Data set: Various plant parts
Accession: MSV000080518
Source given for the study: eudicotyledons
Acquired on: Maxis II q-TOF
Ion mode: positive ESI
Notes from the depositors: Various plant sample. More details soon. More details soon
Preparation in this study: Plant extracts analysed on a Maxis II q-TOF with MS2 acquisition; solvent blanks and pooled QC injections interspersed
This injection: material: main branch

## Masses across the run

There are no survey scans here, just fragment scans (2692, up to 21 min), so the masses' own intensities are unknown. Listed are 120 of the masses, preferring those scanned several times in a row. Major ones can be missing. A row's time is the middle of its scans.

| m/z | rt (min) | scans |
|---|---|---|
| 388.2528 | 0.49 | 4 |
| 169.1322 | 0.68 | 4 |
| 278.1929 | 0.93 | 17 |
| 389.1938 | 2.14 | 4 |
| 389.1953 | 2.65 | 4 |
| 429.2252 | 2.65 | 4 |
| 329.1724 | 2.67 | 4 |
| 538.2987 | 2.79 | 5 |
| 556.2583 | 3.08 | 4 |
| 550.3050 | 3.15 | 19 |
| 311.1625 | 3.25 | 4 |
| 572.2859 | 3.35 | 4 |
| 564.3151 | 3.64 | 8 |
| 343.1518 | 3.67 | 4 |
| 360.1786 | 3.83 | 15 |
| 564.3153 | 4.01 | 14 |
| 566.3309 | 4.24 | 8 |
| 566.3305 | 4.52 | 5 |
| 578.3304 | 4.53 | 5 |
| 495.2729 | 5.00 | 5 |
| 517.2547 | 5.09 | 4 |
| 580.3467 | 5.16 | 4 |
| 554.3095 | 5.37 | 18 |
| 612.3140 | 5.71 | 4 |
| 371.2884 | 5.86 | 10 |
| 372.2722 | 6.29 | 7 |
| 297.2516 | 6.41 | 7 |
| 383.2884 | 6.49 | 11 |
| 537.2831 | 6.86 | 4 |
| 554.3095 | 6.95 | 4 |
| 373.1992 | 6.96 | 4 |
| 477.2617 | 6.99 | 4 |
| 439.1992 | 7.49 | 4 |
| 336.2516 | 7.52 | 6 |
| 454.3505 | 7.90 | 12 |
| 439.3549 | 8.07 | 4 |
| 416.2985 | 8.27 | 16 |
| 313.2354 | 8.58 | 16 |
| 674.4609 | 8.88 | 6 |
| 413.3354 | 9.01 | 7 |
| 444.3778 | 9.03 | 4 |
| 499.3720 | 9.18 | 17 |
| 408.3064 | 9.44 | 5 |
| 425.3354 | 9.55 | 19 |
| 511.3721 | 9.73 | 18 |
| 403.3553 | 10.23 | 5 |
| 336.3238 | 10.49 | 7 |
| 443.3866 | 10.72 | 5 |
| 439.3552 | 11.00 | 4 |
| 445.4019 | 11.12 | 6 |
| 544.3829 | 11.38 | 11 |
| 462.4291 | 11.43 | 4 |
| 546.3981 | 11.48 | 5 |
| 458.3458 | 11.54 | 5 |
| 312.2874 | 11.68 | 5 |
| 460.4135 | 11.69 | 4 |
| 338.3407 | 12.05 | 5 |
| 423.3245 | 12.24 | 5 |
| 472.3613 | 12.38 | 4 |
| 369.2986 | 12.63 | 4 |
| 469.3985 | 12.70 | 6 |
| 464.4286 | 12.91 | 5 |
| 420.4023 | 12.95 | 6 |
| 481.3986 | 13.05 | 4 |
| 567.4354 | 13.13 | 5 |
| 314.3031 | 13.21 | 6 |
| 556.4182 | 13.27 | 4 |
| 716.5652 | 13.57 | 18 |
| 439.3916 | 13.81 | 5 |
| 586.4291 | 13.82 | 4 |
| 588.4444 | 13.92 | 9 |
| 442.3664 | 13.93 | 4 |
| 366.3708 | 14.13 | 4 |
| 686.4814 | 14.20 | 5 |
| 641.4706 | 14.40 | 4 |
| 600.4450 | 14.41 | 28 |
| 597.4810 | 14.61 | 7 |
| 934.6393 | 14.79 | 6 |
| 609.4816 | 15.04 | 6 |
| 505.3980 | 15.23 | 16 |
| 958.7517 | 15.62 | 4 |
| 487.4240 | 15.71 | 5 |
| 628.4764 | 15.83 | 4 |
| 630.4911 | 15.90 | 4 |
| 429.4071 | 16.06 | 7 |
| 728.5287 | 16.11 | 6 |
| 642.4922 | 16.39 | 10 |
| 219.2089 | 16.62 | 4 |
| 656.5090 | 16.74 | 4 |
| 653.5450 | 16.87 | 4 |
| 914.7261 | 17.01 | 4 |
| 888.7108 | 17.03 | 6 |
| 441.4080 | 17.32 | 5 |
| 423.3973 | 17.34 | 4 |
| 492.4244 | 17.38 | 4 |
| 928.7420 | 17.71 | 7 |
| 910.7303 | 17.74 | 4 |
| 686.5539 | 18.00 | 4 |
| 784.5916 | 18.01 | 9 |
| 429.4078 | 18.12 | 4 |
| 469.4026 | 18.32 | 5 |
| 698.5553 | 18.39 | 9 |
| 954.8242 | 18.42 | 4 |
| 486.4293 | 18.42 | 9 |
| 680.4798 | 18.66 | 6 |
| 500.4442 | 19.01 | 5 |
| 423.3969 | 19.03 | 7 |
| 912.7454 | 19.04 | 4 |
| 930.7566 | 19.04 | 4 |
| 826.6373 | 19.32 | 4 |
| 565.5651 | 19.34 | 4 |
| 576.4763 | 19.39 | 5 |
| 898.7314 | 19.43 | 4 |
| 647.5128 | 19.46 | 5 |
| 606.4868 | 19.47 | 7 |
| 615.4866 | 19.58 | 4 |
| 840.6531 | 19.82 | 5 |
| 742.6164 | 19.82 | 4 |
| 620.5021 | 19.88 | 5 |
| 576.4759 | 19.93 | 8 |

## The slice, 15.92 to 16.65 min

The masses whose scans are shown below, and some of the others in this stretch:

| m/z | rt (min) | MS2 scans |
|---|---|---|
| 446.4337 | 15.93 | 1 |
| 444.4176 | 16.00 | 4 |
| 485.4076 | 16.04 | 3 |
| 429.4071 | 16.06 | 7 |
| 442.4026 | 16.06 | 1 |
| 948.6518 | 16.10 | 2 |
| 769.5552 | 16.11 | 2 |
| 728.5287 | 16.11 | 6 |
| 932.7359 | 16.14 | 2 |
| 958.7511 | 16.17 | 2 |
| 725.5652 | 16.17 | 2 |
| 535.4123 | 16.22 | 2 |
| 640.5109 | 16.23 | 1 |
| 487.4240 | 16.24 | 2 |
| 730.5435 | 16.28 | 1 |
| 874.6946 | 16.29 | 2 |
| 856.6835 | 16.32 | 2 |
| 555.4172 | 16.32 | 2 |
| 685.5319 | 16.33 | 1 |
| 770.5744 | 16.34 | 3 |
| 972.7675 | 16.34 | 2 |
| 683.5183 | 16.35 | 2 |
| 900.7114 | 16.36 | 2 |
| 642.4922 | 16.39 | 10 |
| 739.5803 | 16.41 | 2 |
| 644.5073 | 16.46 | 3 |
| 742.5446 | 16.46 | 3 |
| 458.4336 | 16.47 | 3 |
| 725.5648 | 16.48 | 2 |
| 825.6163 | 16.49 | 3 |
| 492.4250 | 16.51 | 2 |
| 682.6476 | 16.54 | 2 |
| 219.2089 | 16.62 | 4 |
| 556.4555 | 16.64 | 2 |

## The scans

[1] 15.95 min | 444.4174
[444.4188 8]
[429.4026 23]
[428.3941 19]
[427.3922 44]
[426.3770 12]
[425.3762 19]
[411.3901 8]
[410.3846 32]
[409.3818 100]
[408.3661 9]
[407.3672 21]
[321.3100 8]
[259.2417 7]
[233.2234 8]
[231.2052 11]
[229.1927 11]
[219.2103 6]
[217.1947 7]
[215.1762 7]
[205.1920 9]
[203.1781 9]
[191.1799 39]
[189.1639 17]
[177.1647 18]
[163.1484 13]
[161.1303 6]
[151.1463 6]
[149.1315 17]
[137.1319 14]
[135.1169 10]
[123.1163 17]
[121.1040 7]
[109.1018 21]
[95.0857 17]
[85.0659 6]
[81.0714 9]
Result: C30H54NO+; most likely C30H50O as [M+NH4]+. No structure assigned. (p = 0.85). Class: Prenol lipids.
Annotated peaks:
81.0714 C6H9+
85.0659 C5H9O+
95.0857 C7H11+
109.1018 C8H13+
123.1163 C9H15+
135.1169 C10H15+
137.1319 C10H17+
149.1315 C11H17+
151.1463 C11H19+
161.1303 C12H17+
163.1484 C12H19+
177.1647 C13H21+
189.1639 C14H21+
191.1799 C14H23+
203.1781 C15H23+
217.1947 C16H25+
219.2103 C16H27+
229.1927 C17H25+
233.2234 C17H29+
259.2417 C19H31+ (C11H23NO lost)
409.3818 C30H49+ (H2O + NH3 lost)
427.3922 C30H51O+ (NH3 lost)
444.4188 C30H54NO+ (precursor)

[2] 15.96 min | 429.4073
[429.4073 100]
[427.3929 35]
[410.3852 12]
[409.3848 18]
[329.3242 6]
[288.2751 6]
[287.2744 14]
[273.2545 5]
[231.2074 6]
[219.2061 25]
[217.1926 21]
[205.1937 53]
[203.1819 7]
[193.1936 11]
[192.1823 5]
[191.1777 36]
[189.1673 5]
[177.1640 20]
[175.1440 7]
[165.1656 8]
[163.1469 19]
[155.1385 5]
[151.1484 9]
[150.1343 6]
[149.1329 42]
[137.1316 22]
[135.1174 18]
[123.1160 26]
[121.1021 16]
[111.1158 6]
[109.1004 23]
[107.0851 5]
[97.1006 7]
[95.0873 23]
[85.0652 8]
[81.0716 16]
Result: Composition C30H53O+; not identified further. This scan alone may not settle the call. (p = 0.97).
Annotated peaks:
85.0652 C5H9O+
97.1006 C7H13+
107.0851 C8H11+
109.1004 C8H13+
111.1158 C8H15+
121.1021 C9H13+
123.1160 C9H15+
135.1174 C10H15+
137.1316 C10H17+
149.1329 C11H17+
151.1484 C11H19+
163.1469 C12H19+
177.1640 C13H21+
191.1777 C14H23+
193.1936 C14H25+
205.1937 C15H25+
217.1926 C16H25+
273.2545 C20H33+ (C10H20O lost)
287.2744 C21H35+ (C9H18O lost)
429.4073 C30H53O+ (precursor)

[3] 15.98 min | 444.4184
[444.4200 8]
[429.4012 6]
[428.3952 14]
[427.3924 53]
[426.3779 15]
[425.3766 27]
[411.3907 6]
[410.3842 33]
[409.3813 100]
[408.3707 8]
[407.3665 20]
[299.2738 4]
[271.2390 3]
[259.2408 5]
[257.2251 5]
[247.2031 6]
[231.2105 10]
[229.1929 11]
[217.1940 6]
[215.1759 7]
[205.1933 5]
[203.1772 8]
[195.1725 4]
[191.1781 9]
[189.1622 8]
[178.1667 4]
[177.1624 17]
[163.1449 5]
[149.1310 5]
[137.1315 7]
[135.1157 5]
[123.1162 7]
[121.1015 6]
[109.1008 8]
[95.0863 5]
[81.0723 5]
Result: C30H54NO+; most likely C30H50O as [M+NH4]+. No structure assigned. (p = 0.84). Class: Prenol lipids.
Annotated peaks:
95.0863 C7H11+
109.1008 C8H13+
121.1015 C9H13+
123.1162 C9H15+
135.1157 C10H15+
137.1315 C10H17+
149.1310 C11H17+
177.1624 C13H21+
189.1622 C14H21+
191.1781 C14H23+
203.1772 C15H23+
205.1933 C15H25+
217.1940 C16H25+
229.1929 C17H25+
231.2105 C17H27+
247.2031 C17H27O+ (C13H27N lost)
257.2251 C19H29+ (C11H25NO lost)
259.2408 C19H31+ (C11H23NO lost)
299.2738 C22H35+ (C8H19NO lost)
409.3813 C30H49+ (H2O + NH3 lost)
427.3924 C30H51O+ (NH3 lost)
444.4200 C30H54NO+ (precursor)

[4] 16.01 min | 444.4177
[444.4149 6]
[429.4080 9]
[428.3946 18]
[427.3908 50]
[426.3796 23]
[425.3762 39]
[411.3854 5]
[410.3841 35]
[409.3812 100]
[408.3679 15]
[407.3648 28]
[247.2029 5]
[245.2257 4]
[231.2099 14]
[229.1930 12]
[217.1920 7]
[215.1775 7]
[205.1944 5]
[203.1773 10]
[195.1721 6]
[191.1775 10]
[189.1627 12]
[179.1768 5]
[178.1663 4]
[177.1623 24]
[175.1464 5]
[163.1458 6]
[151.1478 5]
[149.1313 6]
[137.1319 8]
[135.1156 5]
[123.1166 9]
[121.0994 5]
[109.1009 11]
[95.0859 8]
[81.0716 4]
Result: C30H54NO+; most likely C30H50O as [M+NH4]+. No structure assigned. (p = 0.83). Class: Prenol lipids.
Annotated peaks:
81.0716 C6H9+
95.0859 C7H11+
109.1009 C8H13+
121.0994 C9H13+
123.1166 C9H15+
135.1156 C10H15+
137.1319 C10H17+
149.1313 C11H17+
151.1478 C11H19+
175.1464 C13H19+
177.1623 C13H21+
189.1627 C14H21+
191.1775 C14H23+
195.1721 C13H23O+
203.1773 C15H23+
205.1944 C15H25+
215.1775 C16H23+
229.1930 C17H25+
231.2099 C17H27+
245.2257 C18H29+ (C12H25NO lost)
247.2029 C17H27O+ (C13H27N lost)
409.3812 C30H49+ (H2O + NH3 lost)
427.3908 C30H51O+ (NH3 lost)
444.4149 C30H54NO+ (precursor)

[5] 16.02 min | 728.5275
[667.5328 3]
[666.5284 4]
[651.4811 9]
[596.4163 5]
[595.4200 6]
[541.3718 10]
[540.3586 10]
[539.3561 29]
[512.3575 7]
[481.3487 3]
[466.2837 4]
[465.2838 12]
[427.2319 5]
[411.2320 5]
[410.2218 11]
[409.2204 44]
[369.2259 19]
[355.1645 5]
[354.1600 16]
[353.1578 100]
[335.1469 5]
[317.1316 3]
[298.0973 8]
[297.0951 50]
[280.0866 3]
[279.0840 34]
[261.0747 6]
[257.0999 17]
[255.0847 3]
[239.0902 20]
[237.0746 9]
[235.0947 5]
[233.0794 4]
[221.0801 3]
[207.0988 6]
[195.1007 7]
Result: Tentative formulas, best first: C40H75NO8P+ 0.11.

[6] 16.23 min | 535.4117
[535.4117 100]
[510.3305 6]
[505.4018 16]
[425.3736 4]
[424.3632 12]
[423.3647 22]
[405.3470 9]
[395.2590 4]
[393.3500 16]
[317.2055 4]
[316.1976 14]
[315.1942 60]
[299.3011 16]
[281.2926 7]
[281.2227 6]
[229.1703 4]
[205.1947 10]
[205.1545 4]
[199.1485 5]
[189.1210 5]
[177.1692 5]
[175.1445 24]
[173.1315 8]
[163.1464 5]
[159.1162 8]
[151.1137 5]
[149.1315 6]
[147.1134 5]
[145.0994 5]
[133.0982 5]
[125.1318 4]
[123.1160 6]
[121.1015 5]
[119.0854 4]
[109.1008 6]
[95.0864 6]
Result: Tentative formulas, best first: C31H55N2O5+ 0.24. Mass differences fit CH2O to 505.4018. Low-mass fragments fit 125.1318 C9H17+, 121.1015 C9H13+, 95.0864 C7H11+.

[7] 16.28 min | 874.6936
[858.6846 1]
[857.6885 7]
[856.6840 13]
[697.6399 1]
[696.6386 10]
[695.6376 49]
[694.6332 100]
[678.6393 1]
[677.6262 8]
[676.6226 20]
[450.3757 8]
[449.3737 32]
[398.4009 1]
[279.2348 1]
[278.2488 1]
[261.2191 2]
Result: Ion formula probably C49H96NO11+. This ion alone may not settle the call. (p = 0.68).
Annotated peaks:
449.3737 C32H49O+
676.6226 C43H82NO4+ (C6H14O7 lost)
694.6332 C43H84NO5+ (C6H12O6 lost)
856.6840 C49H94NO10+ (H2O lost)

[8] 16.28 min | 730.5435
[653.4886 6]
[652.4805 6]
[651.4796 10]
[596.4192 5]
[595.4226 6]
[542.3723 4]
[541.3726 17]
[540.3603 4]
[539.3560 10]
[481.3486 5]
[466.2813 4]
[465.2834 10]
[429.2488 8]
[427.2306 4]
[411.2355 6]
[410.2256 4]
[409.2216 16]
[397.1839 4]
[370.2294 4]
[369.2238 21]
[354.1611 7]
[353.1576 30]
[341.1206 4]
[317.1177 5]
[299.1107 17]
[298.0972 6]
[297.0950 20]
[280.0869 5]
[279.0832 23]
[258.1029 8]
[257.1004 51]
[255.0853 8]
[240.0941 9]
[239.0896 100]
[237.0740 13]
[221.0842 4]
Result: Tentative formulas, best first: C40H77NO8P+ 0.10.

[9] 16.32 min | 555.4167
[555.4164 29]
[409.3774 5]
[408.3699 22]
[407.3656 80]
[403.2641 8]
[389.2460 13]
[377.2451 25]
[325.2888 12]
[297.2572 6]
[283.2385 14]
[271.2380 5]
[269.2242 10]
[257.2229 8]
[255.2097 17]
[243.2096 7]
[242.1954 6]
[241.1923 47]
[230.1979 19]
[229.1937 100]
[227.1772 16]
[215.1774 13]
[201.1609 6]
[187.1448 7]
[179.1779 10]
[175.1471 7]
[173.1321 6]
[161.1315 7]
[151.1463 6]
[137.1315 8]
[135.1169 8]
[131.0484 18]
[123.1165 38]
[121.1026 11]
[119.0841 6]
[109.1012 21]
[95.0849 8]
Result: Ion formula probably C39H55O2+. This scan alone may not settle the call. (p = 0.65).
Annotated peaks:
95.0849 C7H11+
109.1012 C8H13+
119.0841 C9H11+
121.1026 C9H13+
123.1165 C9H15+
131.0484 C9H7O+
135.1169 C10H15+
137.1315 C10H17+
151.1463 C11H19+
161.1315 C12H17+
173.1321 C13H17+
175.1471 C13H19+
179.1779 C13H23+
201.1609 C15H21+
215.1774 C16H23+
227.1772 C17H23+
229.1937 C17H25+
241.1923 C18H25+
243.2096 C18H27+
255.2097 C19H27+
257.2229 C19H29+
269.2242 C20H29+
283.2385 C21H31+
297.2572 C22H33+
325.2888 C24H37+
377.2451 C26H33O2+ (C13H22 lost)
389.2460 C27H33O2+ (C12H22 lost)
403.2641 C28H35O2+ (C11H20 lost)
407.3656 C30H47+ (C9H8O2 lost)
409.3774 C30H49+ (C9H6O2 lost)
555.4164 C39H55O2+ (precursor)

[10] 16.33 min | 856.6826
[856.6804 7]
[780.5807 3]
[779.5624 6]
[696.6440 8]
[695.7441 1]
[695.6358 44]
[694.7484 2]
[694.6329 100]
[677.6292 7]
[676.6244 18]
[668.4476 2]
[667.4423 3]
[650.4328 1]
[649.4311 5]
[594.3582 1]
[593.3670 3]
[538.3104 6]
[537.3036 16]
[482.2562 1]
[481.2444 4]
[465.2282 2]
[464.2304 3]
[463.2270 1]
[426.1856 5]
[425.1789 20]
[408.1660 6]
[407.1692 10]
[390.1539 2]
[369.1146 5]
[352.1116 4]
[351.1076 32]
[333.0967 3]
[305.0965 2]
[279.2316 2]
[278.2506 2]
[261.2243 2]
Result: C49H94NO10+; most likely C49H93NO10 as [M+H]+. No structure assigned. (p = 0.73).
Annotated peaks:
676.6244 C43H82NO4+ (C6H12O6 lost)
694.6329 C43H84NO5+ (C6H10O5 lost)
696.6440 C43H86NO5+ (C6H8O5 lost)
856.6804 C49H94NO10+ (precursor)
Candidates for C49H93NO10 [M+H]+, with the chance of each:
gracilarioside, CCCCCCCCCCCCCCCCCCCCCCCC(O)C(=O)NC(COC1OC(CO)C(O)C(O)C1O)C(O)C(O)CC=CCCCCC1CC1CCCC (0.06)
something else (0.94)

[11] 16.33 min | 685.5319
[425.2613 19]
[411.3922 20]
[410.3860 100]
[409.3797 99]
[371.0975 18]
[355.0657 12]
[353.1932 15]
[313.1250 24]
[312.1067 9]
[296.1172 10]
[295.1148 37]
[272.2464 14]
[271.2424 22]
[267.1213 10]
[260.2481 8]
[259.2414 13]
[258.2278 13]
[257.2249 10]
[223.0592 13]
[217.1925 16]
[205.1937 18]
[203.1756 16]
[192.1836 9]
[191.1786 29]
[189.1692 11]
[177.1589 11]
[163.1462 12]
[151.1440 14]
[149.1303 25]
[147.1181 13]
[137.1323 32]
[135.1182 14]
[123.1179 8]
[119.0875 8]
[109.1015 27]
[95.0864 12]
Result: Low-mass fragments fit 135.1182 C10H15+, 123.1179 C9H15+, 109.1015 C8H13+, 95.0864 C7H11+.

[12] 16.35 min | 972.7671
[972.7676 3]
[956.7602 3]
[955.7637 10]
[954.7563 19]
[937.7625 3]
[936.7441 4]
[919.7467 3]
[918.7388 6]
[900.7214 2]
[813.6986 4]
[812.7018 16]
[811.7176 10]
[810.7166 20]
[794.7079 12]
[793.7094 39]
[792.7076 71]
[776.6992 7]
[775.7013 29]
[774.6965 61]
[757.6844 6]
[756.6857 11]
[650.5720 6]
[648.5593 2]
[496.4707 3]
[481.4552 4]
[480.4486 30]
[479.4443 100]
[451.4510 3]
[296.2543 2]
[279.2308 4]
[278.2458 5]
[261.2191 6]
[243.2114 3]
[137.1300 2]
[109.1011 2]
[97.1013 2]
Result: Mass differences fit H2O to 954.7563, C6H10O5 to 810.7166, C6H12O6 to 792.7076.

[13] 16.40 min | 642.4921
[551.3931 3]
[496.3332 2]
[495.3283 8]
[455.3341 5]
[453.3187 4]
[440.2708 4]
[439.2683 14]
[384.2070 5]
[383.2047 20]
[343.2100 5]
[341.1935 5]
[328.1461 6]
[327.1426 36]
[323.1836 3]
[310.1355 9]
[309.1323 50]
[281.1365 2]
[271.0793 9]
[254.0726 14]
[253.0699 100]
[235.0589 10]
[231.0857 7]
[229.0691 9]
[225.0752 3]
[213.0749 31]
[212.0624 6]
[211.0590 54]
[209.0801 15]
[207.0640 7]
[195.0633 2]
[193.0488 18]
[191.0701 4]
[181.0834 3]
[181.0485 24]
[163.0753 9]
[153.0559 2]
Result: C36H68NO8+; most likely C36H64O8 as [M+NH4]+. No structure assigned. (p = 0.80).
Annotated peaks:
163.0753 C10H11O2+
181.0485 C9H9O4+
193.0488 C10H9O4+
207.0640 C11H11O4+
209.0801 C11H13O4+
211.0590 C10H11O5+
213.0749 C10H13O5+
229.0691 C10H13O6+
231.0857 C10H15O6+
235.0589 C12H11O5+
253.0699 C12H13O6+
271.0793 C12H15O7+
309.1323 C16H21O6+
327.1426 C16H23O7+
341.1935 C18H29O6+
343.2100 C18H31O6+
453.3187 C26H45O6+ (C10H23NO2 lost)
455.3341 C26H47O6+ (C10H21NO2 lost)

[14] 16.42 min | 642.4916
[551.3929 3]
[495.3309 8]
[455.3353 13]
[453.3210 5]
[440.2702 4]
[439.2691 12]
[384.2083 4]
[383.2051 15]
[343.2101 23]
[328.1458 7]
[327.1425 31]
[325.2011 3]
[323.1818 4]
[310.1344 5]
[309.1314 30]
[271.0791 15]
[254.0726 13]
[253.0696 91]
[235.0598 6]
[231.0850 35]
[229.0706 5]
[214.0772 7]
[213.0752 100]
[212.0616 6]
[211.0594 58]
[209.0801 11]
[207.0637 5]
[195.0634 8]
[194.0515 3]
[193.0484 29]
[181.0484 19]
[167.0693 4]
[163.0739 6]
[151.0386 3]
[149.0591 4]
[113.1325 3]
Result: C36H68NO8+; most likely C36H64O8 as [M+NH4]+. No structure assigned. (p = 0.78).
Annotated peaks:
163.0739 C10H11O2+
181.0484 C9H9O4+
193.0484 C10H9O4+
195.0634 C10H11O4+
207.0637 C11H11O4+
209.0801 C11H13O4+
211.0594 C10H11O5+
213.0752 C10H13O5+
229.0706 C10H13O6+
231.0850 C10H15O6+
235.0598 C12H11O5+
253.0696 C12H13O6+
271.0791 C12H15O7+
309.1314 C16H21O6+
327.1425 C16H23O7+
343.2101 C18H31O6+
453.3210 C26H45O6+ (C10H23NO2 lost)
455.3353 C26H47O6+ (C10H21NO2 lost)

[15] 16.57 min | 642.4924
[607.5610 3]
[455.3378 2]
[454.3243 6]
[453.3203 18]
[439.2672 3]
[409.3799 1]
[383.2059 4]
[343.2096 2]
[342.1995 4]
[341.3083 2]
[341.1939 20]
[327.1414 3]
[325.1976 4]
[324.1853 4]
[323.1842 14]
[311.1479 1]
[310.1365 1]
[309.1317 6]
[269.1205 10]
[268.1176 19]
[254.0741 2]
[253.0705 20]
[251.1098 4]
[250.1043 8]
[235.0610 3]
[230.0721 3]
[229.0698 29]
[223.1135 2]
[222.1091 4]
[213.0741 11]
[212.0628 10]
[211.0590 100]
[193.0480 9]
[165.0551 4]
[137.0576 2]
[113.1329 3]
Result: C36H68NO8+; most likely C36H64O8 as [M+NH4]+. No structure assigned. (p = 0.88).
Annotated peaks:
165.0551 C9H9O3+
193.0480 C10H9O4+
211.0590 C10H11O5+
213.0741 C10H13O5+
229.0698 C10H13O6+
251.1098 C10H19O7+
253.0705 C12H13O6+
268.1176 C13H18NO5+
269.1205 C10H21O8+
309.1317 C16H21O6+
323.1842 C18H27O5+
341.1939 C18H29O6+
453.3203 C26H45O6+ (C10H23NO2 lost)

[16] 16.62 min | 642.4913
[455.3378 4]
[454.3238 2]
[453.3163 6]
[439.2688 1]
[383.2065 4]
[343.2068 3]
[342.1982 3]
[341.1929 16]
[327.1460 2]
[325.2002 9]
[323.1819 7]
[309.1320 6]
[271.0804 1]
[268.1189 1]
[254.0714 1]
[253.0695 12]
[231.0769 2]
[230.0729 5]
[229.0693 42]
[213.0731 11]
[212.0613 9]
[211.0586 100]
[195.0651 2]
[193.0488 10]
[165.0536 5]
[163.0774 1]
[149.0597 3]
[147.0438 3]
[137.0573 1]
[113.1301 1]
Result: C36H68NO8+; most likely C36H64O8 as [M+NH4]+. No structure assigned. (p = 0.89).
Annotated peaks:
165.0536 C9H9O3+
193.0488 C10H9O4+
211.0586 C10H11O5+
213.0731 C10H13O5+
229.0693 C10H13O6+
253.0695 C12H13O6+
309.1320 C16H21O6+
325.2002 C18H29O5+
453.3163 C26H45O6+ (C10H23NO2 lost)
455.3378 C26H47O6+ (C10H21NO2 lost)

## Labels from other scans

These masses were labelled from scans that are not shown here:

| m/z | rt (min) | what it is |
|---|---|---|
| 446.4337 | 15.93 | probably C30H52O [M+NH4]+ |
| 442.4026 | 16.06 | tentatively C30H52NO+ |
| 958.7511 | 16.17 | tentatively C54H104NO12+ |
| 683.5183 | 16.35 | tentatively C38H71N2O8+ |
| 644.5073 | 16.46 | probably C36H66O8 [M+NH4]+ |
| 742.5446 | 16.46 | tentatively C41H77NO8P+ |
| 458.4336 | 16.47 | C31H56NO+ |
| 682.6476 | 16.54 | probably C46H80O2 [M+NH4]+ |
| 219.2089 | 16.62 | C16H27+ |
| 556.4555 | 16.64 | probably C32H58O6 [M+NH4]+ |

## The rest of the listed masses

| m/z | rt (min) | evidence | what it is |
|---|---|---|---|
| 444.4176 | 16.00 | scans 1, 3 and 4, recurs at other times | probably C30H50O [M+NH4]+ (perhaps background, or a peak's tail) |
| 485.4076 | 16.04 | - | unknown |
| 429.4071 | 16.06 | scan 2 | probably C30H53O+ |
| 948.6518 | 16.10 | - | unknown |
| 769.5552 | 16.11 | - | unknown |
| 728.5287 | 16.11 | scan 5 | unknown |
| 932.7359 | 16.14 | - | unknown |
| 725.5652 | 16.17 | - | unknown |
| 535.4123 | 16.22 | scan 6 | unknown |
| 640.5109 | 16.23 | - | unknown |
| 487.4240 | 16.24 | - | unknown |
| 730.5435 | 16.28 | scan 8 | unknown |
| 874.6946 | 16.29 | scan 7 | tentatively C49H96NO11+ |
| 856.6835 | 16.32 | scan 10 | probably C49H93NO10 [M+H]+ |
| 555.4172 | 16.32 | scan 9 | tentatively C39H55O2+ |
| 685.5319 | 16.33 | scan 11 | unknown |
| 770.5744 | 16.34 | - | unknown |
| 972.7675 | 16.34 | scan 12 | unknown |
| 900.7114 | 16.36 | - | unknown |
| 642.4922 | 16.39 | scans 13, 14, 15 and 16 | probably C36H64O8 [M+NH4]+ |
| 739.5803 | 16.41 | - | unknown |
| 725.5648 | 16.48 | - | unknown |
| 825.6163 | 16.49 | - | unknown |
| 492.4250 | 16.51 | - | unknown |